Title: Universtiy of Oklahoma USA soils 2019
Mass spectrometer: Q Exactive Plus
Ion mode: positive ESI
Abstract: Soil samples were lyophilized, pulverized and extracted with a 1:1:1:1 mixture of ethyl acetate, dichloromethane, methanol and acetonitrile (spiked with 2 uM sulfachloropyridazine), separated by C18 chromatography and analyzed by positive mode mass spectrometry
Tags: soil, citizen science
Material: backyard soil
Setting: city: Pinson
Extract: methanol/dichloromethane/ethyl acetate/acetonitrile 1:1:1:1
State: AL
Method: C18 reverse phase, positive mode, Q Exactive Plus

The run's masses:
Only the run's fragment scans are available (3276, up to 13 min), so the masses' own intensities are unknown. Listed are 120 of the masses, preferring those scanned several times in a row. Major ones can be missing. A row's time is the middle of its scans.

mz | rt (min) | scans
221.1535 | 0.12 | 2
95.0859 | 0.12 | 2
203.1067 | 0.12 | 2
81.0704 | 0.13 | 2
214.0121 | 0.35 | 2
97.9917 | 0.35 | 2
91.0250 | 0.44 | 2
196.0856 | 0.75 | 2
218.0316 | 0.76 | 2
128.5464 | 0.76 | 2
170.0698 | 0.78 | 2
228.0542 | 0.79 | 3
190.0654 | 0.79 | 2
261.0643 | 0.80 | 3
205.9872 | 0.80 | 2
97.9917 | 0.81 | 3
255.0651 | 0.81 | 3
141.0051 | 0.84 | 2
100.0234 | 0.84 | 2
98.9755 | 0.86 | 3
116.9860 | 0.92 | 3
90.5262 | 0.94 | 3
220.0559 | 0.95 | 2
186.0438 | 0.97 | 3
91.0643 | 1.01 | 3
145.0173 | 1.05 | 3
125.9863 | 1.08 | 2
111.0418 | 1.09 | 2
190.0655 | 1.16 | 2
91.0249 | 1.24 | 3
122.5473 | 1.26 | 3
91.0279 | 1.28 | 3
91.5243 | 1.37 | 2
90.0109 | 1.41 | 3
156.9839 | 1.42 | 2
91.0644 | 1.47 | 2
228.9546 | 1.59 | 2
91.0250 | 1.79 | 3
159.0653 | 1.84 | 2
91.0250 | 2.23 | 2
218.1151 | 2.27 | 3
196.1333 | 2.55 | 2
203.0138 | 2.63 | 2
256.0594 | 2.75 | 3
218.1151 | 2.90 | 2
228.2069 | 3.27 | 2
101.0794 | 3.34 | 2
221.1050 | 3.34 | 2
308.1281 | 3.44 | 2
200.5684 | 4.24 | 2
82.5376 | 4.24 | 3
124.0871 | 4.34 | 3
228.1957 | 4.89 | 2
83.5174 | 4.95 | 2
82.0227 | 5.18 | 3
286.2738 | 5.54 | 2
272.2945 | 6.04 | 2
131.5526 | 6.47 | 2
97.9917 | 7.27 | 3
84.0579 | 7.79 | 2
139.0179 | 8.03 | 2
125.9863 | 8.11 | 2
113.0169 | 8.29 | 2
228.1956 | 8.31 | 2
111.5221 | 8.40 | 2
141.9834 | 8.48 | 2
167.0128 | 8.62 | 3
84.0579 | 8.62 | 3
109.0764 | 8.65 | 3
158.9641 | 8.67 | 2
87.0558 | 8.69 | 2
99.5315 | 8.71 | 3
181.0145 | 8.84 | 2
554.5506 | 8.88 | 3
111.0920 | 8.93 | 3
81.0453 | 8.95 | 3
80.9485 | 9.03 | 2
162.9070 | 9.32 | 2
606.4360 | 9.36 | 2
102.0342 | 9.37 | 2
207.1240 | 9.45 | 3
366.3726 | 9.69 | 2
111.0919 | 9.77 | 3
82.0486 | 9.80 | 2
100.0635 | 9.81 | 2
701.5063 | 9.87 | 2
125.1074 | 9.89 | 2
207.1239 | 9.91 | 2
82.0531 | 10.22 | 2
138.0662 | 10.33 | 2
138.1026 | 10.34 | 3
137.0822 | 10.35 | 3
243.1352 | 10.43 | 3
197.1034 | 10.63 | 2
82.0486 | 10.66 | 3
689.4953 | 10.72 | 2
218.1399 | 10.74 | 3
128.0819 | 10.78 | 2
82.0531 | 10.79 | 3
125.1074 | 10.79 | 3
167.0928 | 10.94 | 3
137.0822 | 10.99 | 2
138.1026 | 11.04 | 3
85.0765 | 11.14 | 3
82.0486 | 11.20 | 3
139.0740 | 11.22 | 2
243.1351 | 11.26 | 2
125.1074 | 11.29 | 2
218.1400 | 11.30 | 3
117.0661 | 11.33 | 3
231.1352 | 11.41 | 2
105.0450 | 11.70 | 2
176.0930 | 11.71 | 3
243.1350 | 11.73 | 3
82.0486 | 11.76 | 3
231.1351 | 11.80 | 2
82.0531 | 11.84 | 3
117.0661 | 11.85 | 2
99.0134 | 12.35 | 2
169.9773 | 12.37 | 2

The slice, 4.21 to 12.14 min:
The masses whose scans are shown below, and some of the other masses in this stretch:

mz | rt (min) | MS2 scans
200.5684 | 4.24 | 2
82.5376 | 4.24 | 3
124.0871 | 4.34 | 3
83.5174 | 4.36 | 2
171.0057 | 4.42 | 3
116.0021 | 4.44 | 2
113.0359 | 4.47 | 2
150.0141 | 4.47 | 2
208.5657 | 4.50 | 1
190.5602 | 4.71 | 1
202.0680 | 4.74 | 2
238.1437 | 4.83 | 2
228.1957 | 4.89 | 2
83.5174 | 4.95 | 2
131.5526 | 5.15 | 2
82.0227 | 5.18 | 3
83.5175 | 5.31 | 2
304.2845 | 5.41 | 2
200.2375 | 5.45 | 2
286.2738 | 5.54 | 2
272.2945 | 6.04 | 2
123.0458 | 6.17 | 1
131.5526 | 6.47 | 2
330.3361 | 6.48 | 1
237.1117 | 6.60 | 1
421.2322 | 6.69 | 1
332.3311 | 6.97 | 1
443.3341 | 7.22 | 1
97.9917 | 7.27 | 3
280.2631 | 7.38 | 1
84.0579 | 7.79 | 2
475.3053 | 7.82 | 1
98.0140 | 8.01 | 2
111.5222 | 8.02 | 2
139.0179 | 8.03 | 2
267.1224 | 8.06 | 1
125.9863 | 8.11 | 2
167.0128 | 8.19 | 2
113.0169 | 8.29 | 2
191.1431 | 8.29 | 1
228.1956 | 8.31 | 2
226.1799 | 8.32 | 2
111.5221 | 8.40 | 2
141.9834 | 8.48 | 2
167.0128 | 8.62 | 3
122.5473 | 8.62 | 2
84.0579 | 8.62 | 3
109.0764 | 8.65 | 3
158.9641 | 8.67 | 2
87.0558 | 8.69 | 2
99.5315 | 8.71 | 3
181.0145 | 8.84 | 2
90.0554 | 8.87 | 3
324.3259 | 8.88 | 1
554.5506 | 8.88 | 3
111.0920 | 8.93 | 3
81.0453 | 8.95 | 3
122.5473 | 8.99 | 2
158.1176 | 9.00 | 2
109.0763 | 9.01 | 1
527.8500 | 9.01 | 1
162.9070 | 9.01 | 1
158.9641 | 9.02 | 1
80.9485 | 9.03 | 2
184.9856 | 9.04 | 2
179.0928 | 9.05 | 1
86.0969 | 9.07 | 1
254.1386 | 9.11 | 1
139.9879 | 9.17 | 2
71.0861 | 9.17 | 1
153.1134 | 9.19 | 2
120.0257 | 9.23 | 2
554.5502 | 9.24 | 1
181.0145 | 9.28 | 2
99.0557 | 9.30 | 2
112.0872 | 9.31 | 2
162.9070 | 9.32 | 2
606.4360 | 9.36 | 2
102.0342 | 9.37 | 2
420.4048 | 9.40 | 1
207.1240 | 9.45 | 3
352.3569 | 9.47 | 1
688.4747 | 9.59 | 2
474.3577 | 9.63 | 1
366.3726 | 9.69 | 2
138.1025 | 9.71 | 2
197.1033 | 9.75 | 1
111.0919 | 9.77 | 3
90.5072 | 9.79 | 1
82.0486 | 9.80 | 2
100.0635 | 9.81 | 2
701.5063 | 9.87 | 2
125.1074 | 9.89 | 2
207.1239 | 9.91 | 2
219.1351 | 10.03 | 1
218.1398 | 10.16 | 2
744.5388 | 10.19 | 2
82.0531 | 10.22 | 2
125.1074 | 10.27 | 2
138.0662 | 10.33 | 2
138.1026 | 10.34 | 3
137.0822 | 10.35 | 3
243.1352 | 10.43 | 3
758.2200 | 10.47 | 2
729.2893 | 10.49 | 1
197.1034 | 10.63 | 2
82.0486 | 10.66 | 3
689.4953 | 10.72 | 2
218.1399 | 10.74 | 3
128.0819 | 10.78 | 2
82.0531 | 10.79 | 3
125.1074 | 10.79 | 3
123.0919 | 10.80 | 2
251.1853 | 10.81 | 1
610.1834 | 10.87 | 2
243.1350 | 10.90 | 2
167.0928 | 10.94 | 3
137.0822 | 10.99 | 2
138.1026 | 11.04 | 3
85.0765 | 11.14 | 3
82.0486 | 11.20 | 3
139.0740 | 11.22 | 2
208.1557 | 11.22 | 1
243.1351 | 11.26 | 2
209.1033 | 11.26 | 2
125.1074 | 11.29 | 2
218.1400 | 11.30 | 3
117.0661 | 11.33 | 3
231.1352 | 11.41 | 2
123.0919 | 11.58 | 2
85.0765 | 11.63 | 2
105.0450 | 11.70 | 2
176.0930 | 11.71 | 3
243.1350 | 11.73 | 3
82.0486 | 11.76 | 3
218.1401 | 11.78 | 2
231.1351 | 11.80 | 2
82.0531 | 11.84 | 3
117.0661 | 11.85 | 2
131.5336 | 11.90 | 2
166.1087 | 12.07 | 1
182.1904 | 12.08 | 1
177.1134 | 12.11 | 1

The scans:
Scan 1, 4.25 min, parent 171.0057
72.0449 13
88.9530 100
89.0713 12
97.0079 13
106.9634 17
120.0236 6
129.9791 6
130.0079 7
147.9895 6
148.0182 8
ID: Unassigned.

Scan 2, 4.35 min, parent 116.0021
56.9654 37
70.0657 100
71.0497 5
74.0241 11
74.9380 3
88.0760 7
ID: Not annotated.

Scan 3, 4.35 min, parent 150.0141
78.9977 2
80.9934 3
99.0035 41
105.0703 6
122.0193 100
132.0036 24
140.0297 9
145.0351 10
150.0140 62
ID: Neutral losses: H2O to 132.0036, CO to 122.0193.

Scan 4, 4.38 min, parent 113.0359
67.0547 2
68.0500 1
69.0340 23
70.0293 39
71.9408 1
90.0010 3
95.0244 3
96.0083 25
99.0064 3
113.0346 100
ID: Tentatively Uracil, O=c1cc[nH]c(=O)[nH]1 (C4H4N2O2, [M+H]+).
Peaks: 113.0346 precursor; 96.0083 C4H2NO2+; 95.0244 C4H3N2O+; 70.0293 C3H4NO+
Structure candidates for C4H4N2O2 [M+H]+, most likely first: Uracil, O=c1cc[nH]c(=O)[nH]1 0.52; not listed 0.48

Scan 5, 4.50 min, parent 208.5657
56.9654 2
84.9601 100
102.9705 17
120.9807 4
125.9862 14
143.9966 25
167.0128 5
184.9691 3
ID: Likely inorganic or metal-containing ion.

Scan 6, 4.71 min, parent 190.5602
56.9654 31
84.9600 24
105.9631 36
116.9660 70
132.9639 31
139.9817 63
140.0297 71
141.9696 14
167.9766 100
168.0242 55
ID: Likely inorganic or metal-containing ion.

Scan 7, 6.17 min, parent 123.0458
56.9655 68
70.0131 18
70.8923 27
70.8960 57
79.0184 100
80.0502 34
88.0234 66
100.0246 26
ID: Small ions: 79.0184 C5H3O+.

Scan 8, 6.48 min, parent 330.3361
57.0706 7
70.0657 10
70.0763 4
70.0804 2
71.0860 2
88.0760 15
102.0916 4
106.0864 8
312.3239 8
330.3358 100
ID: Composition C20H44NO2+; not identified further.
Peaks: 330.3358 precursor; 71.0860 C5H11+; 57.0706 C4H9+

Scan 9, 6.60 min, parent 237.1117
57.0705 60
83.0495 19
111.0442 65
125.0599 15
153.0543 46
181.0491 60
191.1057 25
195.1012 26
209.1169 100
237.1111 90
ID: Composition C13H17O4+; not identified further.
Peaks: 237.1111 precursor; 209.1169 C12H17O3+; 195.1012 C11H15O3+; 191.1057 C12H15O2+; 181.0491 C9H9O4+; 153.0543 C8H9O3+; 125.0599 C7H9O2+; 111.0442 C6H7O2+; 83.0495 C5H7O+; 57.0705 C4H9+

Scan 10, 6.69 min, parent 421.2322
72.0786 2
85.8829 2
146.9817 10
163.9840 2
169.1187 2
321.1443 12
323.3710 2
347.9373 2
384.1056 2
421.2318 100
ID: Tri(butoxyethyl)phosphate, CCCCOCCOP(=O)(OCCOCCCC)OCCOCCCC or a close isomer (C18H39O7P, [M+Na]+). Likely class: Organic phosphoric acids and derivatives.
Peaks: 421.2318 precursor; 321.1443 C12H27NaO6P+; 146.9817 C2H5NaO4P+
Structure candidates for C18H39O7P [M+Na]+, most likely first: Tri(butoxyethyl)phosphate, CCCCOCCOP(=O)(OCCOCCCC)OCCOCCCC 0.55; not listed 0.45

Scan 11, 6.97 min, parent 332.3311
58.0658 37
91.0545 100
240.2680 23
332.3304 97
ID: Composition C23H42N+; not identified further. Likely class: Benzene and substituted derivatives.
Peaks: 332.3304 precursor; 240.2680 C16H34N+; 91.0545 C7H7+; 58.0658 C3H8N+

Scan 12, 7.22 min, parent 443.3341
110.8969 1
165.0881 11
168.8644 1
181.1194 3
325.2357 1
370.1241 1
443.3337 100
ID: No annotation.

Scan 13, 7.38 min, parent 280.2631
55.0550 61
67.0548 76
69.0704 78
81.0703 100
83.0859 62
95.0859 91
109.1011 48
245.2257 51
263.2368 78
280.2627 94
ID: Composition C18H34NO+; not identified further.
Peaks: 280.2627 precursor; 263.2368 C18H31O+; 245.2257 C18H29+; 109.1011 C8H13+; 95.0859 C7H11+; 83.0859 C6H11+; 81.0703 C6H9+; 69.0704 C5H9+; 67.0548 C5H7+; 55.0550 C4H7+

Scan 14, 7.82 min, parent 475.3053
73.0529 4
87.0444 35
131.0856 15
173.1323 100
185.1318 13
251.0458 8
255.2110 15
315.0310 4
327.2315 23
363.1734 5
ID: C28H43O6+; most likely C28H42O6 as [M+H]+. No structure assigned.
Peaks: 327.2315 C22H31O2+; 255.2110 C19H27+; 185.1318 C14H17+; 173.1323 C13H17+; 131.0856 C10H11+; 87.0444 C4H7O2+
Structure candidates for C28H42O6 [M+H]+, most likely first: CC(=O)OCCOCCOCCOC(=O)C1(C)CCCC2(C)c3ccc(C(C)C)cc3CCC12 (in silico) 0.21; not listed 0.79

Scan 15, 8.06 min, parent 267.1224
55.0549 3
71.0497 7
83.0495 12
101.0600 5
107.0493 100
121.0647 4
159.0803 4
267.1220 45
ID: Level 3: related to the [M+H-H2O]+ ion of Phomopsolid B, CC=C(C)C(=O)OC1C=CC(=O)OC1C=CC(O)C(C)O, with -C (-12.0000 Da). Ion formula C14H19O5+. The scaffold is a hypothesis.
Peaks: 267.1220 precursor; 121.0647 C8H9O+; 107.0493 C7H7O+; 101.0600 C5H9O2+; 83.0495 C5H7O+; 71.0497 C4H7O+; 55.0549 C4H7+

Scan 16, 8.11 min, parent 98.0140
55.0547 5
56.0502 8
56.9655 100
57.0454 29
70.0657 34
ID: No confident match or formula.

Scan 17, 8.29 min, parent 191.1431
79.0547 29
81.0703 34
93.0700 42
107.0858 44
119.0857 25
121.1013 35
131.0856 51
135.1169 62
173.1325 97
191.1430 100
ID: Composition C13H19O+; not identified further.
Peaks: 191.1430 precursor; 173.1325 C13H17+; 135.1169 C10H15+; 131.0856 C10H11+; 121.1013 C9H13+; 119.0857 C9H11+; 107.0858 C8H11+; 93.0700 C7H9+; 81.0703 C6H9+; 79.0547 C6H7+

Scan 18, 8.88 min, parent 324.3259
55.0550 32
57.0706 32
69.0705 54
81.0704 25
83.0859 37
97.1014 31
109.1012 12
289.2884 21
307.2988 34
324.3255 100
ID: Composition C21H42NO+; not identified further.
Peaks: 324.3255 precursor; 307.2988 C21H39O+; 289.2884 C21H37+; 109.1012 C8H13+; 97.1014 C7H13+; 83.0859 C6H11+; 81.0704 C6H9+; 69.0705 C5H9+; 57.0706 C4H9+; 55.0550 C4H7+

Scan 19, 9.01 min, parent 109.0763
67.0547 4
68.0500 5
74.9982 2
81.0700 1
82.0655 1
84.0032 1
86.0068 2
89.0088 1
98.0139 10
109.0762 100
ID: Composition C6H9N2+; not identified further.

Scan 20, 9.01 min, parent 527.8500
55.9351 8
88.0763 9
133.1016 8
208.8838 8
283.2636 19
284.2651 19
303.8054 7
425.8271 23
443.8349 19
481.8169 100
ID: Likely inorganic or metal-containing ion.

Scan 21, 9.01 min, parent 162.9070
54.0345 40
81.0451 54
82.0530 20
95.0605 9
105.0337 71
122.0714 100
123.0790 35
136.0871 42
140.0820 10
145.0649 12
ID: No annotation.

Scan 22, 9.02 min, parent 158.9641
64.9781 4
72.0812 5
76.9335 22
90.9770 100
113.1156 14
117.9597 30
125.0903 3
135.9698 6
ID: Likely salt cluster ion.

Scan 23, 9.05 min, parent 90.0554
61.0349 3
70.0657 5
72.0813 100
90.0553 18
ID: Best ion formula, uncertain: C3H8NO2+. Some main peaks are unassigned, so the spectrum may be mixed.

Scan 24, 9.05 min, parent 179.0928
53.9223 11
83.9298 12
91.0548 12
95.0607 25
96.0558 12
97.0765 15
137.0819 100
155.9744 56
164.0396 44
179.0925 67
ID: Best ion formula, uncertain: C8H11N4O+.
Peaks: 179.0925 precursor; 137.0819 C6H9N4+; 97.0765 C5H9N2+; 96.0558 C4H6N3+; 95.0607 C5H7N2+
Structure candidates for C8H10N4O [M+H]+, most likely first: CC1CC(=O)Nc2ccnnc2N1 0.14; 1-(6,7-dihydro-5H-pyrazino[2,3-c]pyridazin-8-yl)ethanone, CC(=O)N1CCNc2ccnnc21 0.04; Cc1nc(N)nc2c1CCC(=O)N2 0.04; not listed 0.78

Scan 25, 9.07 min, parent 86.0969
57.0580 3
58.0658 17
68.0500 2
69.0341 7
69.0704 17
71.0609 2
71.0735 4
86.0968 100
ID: C5H12N+; most likely C5H11N as [M+H]+. No structure assigned.
Peaks: 86.0968 precursor; 69.0704 C5H9+; 58.0658 C3H8N+

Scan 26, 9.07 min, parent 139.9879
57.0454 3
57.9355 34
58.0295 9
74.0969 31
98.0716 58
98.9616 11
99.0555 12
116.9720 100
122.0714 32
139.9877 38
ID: No annotation.

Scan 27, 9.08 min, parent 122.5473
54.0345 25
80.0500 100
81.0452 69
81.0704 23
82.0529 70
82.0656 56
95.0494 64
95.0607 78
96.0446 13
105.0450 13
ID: Not annotated.

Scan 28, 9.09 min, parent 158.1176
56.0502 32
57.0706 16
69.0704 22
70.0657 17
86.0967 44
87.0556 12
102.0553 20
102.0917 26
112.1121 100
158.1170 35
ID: C8H16NO2+; most likely C8H15NO2 as [M+H]+. No structure assigned.
Peaks: 158.1170 precursor; 112.1121 C7H14N+; 102.0917 C5H12NO+; 102.0553 C4H8NO2+; 86.0967 C5H12N+; 70.0657 C4H8N+; 69.0704 C5H9+; 57.0706 C4H9+; 56.0502 C3H6N+
Structure candidates for C8H15NO2 [M+H]+, most likely first: 2-(ethenylamino)-4-methylpentanoic acid, C=CNC(CC(C)C)C(=O)O 0.13; 2-methyl-4-(2-methylpropyl)-1,3-oxazolidin-5-one, CC(C)CC1NC(C)OC1=O 0.04; not listed 0.83

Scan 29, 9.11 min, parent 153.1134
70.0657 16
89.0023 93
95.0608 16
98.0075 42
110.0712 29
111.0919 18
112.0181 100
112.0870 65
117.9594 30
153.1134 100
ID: Composition C7H13N4+; not identified further.

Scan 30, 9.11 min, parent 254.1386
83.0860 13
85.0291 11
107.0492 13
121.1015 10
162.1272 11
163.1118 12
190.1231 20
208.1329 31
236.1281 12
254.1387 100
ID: Composition C13H20NO4+; not identified further.
Peaks: 254.1387 precursor; 236.1281 C13H18NO3+; 208.1329 C12H18NO2+; 190.1231 C12H16NO+; 163.1118 C11H15O+; 162.1272 C11H16N+; 121.1015 C9H13+; 107.0492 C7H7O+; 85.0291 C4H5O2+; 83.0860 C6H11+

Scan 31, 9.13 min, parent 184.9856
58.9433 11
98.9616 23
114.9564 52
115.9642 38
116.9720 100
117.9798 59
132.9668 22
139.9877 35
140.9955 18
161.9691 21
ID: Likely inorganic or metal-containing ion.

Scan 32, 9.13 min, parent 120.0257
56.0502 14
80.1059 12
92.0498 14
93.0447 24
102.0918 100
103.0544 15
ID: Unassigned.

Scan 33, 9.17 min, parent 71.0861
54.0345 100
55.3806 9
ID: Best ion formula, uncertain: C5H11+. Possibly formed in the source.

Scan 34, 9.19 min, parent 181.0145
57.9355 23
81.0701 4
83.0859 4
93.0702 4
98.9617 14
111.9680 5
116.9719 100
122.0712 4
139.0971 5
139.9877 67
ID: Likely inorganic or metal-containing ion.

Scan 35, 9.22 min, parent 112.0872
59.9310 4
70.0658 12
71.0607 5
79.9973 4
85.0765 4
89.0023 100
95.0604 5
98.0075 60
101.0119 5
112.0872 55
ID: C5H10N3+; most likely C5H9N3 as [M+H]+. No structure assigned. Some main peaks are unassigned, so the spectrum may be mixed.

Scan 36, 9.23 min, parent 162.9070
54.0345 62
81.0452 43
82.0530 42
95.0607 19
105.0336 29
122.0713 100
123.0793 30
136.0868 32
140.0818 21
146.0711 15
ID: No annotation.

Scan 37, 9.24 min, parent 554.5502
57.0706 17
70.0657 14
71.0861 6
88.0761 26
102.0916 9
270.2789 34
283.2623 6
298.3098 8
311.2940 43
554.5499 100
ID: Composition C35H72NO3+; not identified further.
Peaks: 554.5499 precursor; 311.2940 C20H39O2+; 298.3098 C19H40NO+; 283.2623 C18H35O2+; 270.2789 C17H36NO+; 71.0861 C5H11+; 57.0706 C4H9+

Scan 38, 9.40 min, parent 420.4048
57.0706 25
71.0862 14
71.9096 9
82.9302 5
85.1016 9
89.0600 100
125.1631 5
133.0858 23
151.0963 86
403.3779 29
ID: C24H54NO4+; most likely C24H50O4 as [M+NH4]+. No structure assigned.
Peaks: 403.3779 C24H51O4+; 151.0963 C6H15O4+; 85.1016 C6H13+; 71.0862 C5H11+; 57.0706 C4H9+
Structure candidates for C24H50O4 [M+NH4]+, most likely first: 2-[2-(2-octadecoxyethoxy)ethoxy]ethanol, CCCCCCCCCCCCCCCCCCOCCOCCOCCO 0.46; CC(C)CCCCCCCCCCCCCCCOCCOCCOCCO (in silico) 0.06; not listed 0.48

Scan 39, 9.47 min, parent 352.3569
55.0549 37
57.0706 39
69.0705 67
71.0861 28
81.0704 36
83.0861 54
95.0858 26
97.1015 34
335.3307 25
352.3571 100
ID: Composition C23H46NO+; not identified further.
Peaks: 352.3571 precursor; 335.3307 C23H43O+; 97.1015 C7H13+; 95.0858 C7H11+; 83.0861 C6H11+; 81.0704 C6H9+; 71.0861 C5H11+; 69.0705 C5H9+; 57.0706 C4H9+; 55.0549 C4H7+

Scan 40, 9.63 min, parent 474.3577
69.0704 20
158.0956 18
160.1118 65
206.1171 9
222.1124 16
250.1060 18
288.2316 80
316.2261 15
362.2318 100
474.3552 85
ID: Composition C29H48NO4+; not identified further.
Peaks: 474.3552 precursor; 362.2318 C21H32NO4+; 316.2261 C20H30NO2+; 288.2316 C19H30NO+; 222.1124 C12H16NO3+; 206.1171 C12H16NO2+; 160.1118 C11H14N+; 69.0704 C5H9+

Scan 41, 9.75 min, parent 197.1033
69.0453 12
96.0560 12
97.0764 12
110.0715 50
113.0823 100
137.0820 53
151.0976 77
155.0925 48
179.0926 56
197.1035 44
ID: Best ion formula, uncertain: C8H13N4O2+.
Peaks: 197.1035 precursor; 179.0926 C8H11N4O+; 155.0925 C6H11N4O+; 151.0976 C7H11N4+; 137.0820 C6H9N4+; 113.0823 C4H9N4+; 110.0715 C5H8N3+; 97.0764 C5H9N2+; 96.0560 C4H6N3+; 69.0453 C3H5N2+

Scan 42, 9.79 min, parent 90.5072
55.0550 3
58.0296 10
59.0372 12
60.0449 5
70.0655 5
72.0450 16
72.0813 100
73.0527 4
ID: Unassigned.

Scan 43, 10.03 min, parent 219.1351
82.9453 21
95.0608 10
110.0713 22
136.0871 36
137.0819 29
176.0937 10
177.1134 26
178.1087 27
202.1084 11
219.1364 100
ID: Composition C10H15N6+; not identified further.
Peaks: 219.1364 precursor; 202.1084 C10H12N5+; 178.1087 C8H12N5+; 176.0937 C8H10N5+; 137.0819 C6H9N4+; 136.0871 C7H10N3+; 110.0713 C5H8N3+; 95.0608 C5H7N2+

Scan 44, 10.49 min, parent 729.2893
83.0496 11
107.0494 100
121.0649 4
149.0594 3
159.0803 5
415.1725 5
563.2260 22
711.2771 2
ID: Tentatively O=C(CCc1ccc(O)cc1)OCC(COC(=O)CCc1ccc(O)cc1)(COC(=O)CCc1ccc(O)cc1)COC(=O)CCc1ccc(O)cc1 (C41H44O12, [M+H]+).
Peaks: 415.1725 C30H23O2+; 159.0803 C11H11O+; 107.0494 C7H7O+; 83.0496 C5H7O+
Structure candidates for C41H44O12 [M+H]+, most likely first: O=C(CCc1ccc(O)cc1)OCC(COC(=O)CCc1ccc(O)cc1)(COC(=O)CCc1ccc(O)cc1)COC(=O)CCc1ccc(O)cc1 0.69; not listed 0.31

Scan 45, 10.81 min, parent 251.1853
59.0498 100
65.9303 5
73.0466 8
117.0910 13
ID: [M+H]+ of C12H26O5, probably Tetrapropylene glycol, CC(O)COC(C)COC(C)COC(C)CO.
Peaks: 117.0910 C6H13O2+; 59.0498 C3H7O+
Structure candidates for C12H26O5 [M+H]+, most likely first: Tetrapropylene glycol, CC(O)COC(C)COC(C)COC(C)CO 0.70; not listed 0.30

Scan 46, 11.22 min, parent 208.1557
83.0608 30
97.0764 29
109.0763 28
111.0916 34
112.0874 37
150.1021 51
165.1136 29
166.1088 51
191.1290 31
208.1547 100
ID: Composition C10H18N5+; not identified further.
Peaks: 208.1547 precursor; 191.1290 C10H15N4+; 166.1088 C7H12N5+; 165.1136 C8H13N4+; 150.1021 C8H12N3+; 112.0874 C5H10N3+; 111.0916 C6H11N2+; 109.0763 C6H9N2+; 97.0764 C5H9N2+; 83.0608 C4H7N2+

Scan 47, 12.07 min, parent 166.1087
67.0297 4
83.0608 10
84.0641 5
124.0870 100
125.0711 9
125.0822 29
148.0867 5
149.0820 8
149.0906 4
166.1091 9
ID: C7H12N5+; most likely C7H11N5 as [M+H]+. No structure assigned.
Peaks: 166.1091 precursor; 149.0820 C7H9N4+; 125.0822 C5H9N4+; 124.0870 C6H10N3+; 83.0608 C4H7N2+; 67.0297 C3H3N2+
Structure candidates for C7H11N5 [M+H]+, most likely first: 2-(4,6-dimethylpyrimidin-2-yl)guanidine, Cc1cc(C)nc(N=C(N)N)n1 0.21; 2-(2,6-dimethylpyrimidin-4-yl)guanidine, Cc1cc(N=C(N)N)nc(C)n1 0.08; not listed 0.71

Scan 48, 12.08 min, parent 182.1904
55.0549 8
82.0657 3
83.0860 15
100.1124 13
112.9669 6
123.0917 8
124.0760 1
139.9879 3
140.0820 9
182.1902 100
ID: Composition C12H24N+; not identified further.
Peaks: 182.1902 precursor; 100.1124 C6H14N+; 83.0860 C6H11+; 82.0657 C5H8N+; 55.0549 C4H7+

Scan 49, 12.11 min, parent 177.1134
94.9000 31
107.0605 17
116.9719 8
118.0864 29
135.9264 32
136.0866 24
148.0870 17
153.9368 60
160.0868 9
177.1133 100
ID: Composition C9H13N4+; not identified further. A better scan would help confirm this.

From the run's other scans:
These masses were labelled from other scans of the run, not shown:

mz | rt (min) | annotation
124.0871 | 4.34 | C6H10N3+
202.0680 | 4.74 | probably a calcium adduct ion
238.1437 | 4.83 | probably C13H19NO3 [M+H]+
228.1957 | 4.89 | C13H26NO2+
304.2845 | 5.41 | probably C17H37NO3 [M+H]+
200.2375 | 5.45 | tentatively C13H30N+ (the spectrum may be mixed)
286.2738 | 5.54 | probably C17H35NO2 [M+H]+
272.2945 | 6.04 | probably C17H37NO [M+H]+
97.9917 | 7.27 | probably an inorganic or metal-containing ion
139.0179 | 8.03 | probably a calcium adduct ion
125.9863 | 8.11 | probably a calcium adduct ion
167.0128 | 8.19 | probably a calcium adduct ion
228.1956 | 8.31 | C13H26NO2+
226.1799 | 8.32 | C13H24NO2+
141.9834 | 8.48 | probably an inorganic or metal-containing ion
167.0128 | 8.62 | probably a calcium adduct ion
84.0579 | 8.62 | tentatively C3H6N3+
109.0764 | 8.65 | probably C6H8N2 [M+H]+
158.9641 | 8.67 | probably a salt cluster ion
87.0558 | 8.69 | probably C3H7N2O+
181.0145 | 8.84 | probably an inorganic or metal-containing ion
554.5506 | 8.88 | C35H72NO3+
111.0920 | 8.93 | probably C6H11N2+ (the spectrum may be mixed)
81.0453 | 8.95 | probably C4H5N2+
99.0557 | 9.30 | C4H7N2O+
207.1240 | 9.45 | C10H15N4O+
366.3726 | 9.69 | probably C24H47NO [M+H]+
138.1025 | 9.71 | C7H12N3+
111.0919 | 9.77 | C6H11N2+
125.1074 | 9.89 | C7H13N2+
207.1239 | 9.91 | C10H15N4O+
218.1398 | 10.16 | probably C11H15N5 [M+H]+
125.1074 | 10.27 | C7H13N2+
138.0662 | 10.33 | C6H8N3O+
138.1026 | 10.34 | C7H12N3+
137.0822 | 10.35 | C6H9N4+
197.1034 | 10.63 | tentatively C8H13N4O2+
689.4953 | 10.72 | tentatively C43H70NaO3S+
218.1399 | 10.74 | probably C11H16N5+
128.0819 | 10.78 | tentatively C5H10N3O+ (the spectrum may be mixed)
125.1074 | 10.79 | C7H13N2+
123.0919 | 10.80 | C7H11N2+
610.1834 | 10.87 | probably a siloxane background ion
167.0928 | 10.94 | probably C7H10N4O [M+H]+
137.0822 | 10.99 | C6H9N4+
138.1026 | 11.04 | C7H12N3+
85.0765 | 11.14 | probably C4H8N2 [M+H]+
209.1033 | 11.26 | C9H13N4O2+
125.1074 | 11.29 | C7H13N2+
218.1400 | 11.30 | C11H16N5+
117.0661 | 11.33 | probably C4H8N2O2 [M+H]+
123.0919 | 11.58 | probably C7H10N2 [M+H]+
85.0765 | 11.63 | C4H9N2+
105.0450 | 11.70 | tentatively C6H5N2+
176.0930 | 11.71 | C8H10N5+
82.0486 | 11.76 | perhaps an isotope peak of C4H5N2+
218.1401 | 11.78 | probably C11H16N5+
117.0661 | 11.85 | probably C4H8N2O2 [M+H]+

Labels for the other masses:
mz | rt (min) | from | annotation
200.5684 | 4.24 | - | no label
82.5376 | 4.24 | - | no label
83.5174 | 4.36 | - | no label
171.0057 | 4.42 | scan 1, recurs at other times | no label (perhaps background, or a peak's tail)
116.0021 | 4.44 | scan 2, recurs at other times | no label (perhaps background, or a peak's tail)
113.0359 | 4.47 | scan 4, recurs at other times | tentatively Uracil, C4H4N2O2 [M+H]+ (perhaps background, or a peak's tail)
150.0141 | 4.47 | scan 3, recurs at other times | no label (perhaps background, or a peak's tail)
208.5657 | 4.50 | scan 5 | probably an inorganic or metal-containing ion
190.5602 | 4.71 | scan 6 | probably an inorganic or metal-containing ion
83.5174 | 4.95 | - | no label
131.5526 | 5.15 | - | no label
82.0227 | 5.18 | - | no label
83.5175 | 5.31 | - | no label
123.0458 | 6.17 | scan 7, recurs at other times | no label (perhaps background, or a peak's tail)
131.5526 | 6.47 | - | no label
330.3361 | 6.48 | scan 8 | C20H44NO2+
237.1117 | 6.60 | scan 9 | C13H17O4+
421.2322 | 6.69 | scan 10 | Tri(butoxyethyl)phosphate or an isomer, C18H39O7P [M+Na]+, usually a lab contaminant
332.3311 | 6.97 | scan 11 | C23H42N+
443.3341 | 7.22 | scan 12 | no label
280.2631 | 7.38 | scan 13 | C18H34NO+
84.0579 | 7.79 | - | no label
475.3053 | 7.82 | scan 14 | probably C28H42O6 [M+H]+
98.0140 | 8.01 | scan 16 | no label
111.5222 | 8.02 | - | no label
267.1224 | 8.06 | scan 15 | C14H19O5+
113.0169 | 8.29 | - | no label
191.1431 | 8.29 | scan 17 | C13H19O+
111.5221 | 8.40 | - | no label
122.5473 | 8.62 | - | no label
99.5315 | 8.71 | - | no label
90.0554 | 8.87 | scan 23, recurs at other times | tentatively C3H8NO2+ (the spectrum may be mixed) (perhaps background, or a peak's tail)
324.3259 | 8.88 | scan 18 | C21H42NO+
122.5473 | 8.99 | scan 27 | no label
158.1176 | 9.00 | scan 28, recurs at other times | probably C8H15NO2 [M+H]+ (perhaps background, or a peak's tail)
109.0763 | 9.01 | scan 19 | probably C6H9N2+
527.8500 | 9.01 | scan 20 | probably an inorganic or metal-containing ion
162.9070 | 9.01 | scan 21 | no label
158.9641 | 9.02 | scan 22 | probably a salt cluster ion
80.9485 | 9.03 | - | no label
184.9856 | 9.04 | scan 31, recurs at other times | probably an inorganic or metal-containing ion (perhaps background, or a peak's tail)
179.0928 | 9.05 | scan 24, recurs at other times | tentatively C8H11N4O+ (perhaps background, or a peak's tail)
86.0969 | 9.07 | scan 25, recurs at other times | probably C5H11N [M+H]+ (perhaps background, or a peak's tail)
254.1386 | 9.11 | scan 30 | C13H20NO4+
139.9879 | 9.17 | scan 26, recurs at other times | no label (perhaps background, or a peak's tail)
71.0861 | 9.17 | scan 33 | tentatively C5H11+
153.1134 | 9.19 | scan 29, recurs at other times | probably C7H13N4+ (perhaps background, or a peak's tail)
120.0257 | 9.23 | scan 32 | no label
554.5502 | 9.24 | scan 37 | C35H72NO3+
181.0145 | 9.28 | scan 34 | probably an inorganic or metal-containing ion
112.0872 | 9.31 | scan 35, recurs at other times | probably C5H9N3 [M+H]+ (the spectrum may be mixed) (perhaps background, or a peak's tail)
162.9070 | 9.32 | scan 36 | no label
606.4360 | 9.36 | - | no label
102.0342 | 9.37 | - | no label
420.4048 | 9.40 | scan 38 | probably C24H50O4 [M+NH4]+
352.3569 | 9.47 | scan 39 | C23H46NO+
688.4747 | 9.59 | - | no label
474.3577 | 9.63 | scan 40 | C29H48NO4+
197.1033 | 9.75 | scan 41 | tentatively C8H13N4O2+
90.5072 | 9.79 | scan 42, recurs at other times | no label (perhaps background, or a peak's tail)
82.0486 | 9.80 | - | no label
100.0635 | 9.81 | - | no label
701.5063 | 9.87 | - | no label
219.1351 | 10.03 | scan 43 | C10H15N6+
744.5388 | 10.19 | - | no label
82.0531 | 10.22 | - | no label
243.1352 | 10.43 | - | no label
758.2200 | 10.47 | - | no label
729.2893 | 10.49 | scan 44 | tentatively O=C(CCc1ccc(O)cc1)OCC(COC(=O)CCc1ccc(O)cc1)(COC(=O)CCc1ccc(O)cc1)COC(=O)CCc1ccc(O)cc1, C41H44O12 [M+H]+, usually a lab contaminant
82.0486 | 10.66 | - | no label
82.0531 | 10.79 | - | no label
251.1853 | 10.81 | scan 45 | likely Tetrapropylene glycol, C12H26O5 [M+H]+, usually a lab contaminant
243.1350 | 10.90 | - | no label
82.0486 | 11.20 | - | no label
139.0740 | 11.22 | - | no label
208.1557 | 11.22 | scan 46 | C10H18N5+
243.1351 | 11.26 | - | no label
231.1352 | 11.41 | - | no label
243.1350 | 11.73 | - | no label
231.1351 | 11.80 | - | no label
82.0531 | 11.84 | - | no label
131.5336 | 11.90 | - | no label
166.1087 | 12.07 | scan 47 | probably C7H11N5 [M+H]+
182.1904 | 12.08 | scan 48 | C12H24N+
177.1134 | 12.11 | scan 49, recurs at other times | probably C9H13N4+ (perhaps background, or a peak's tail)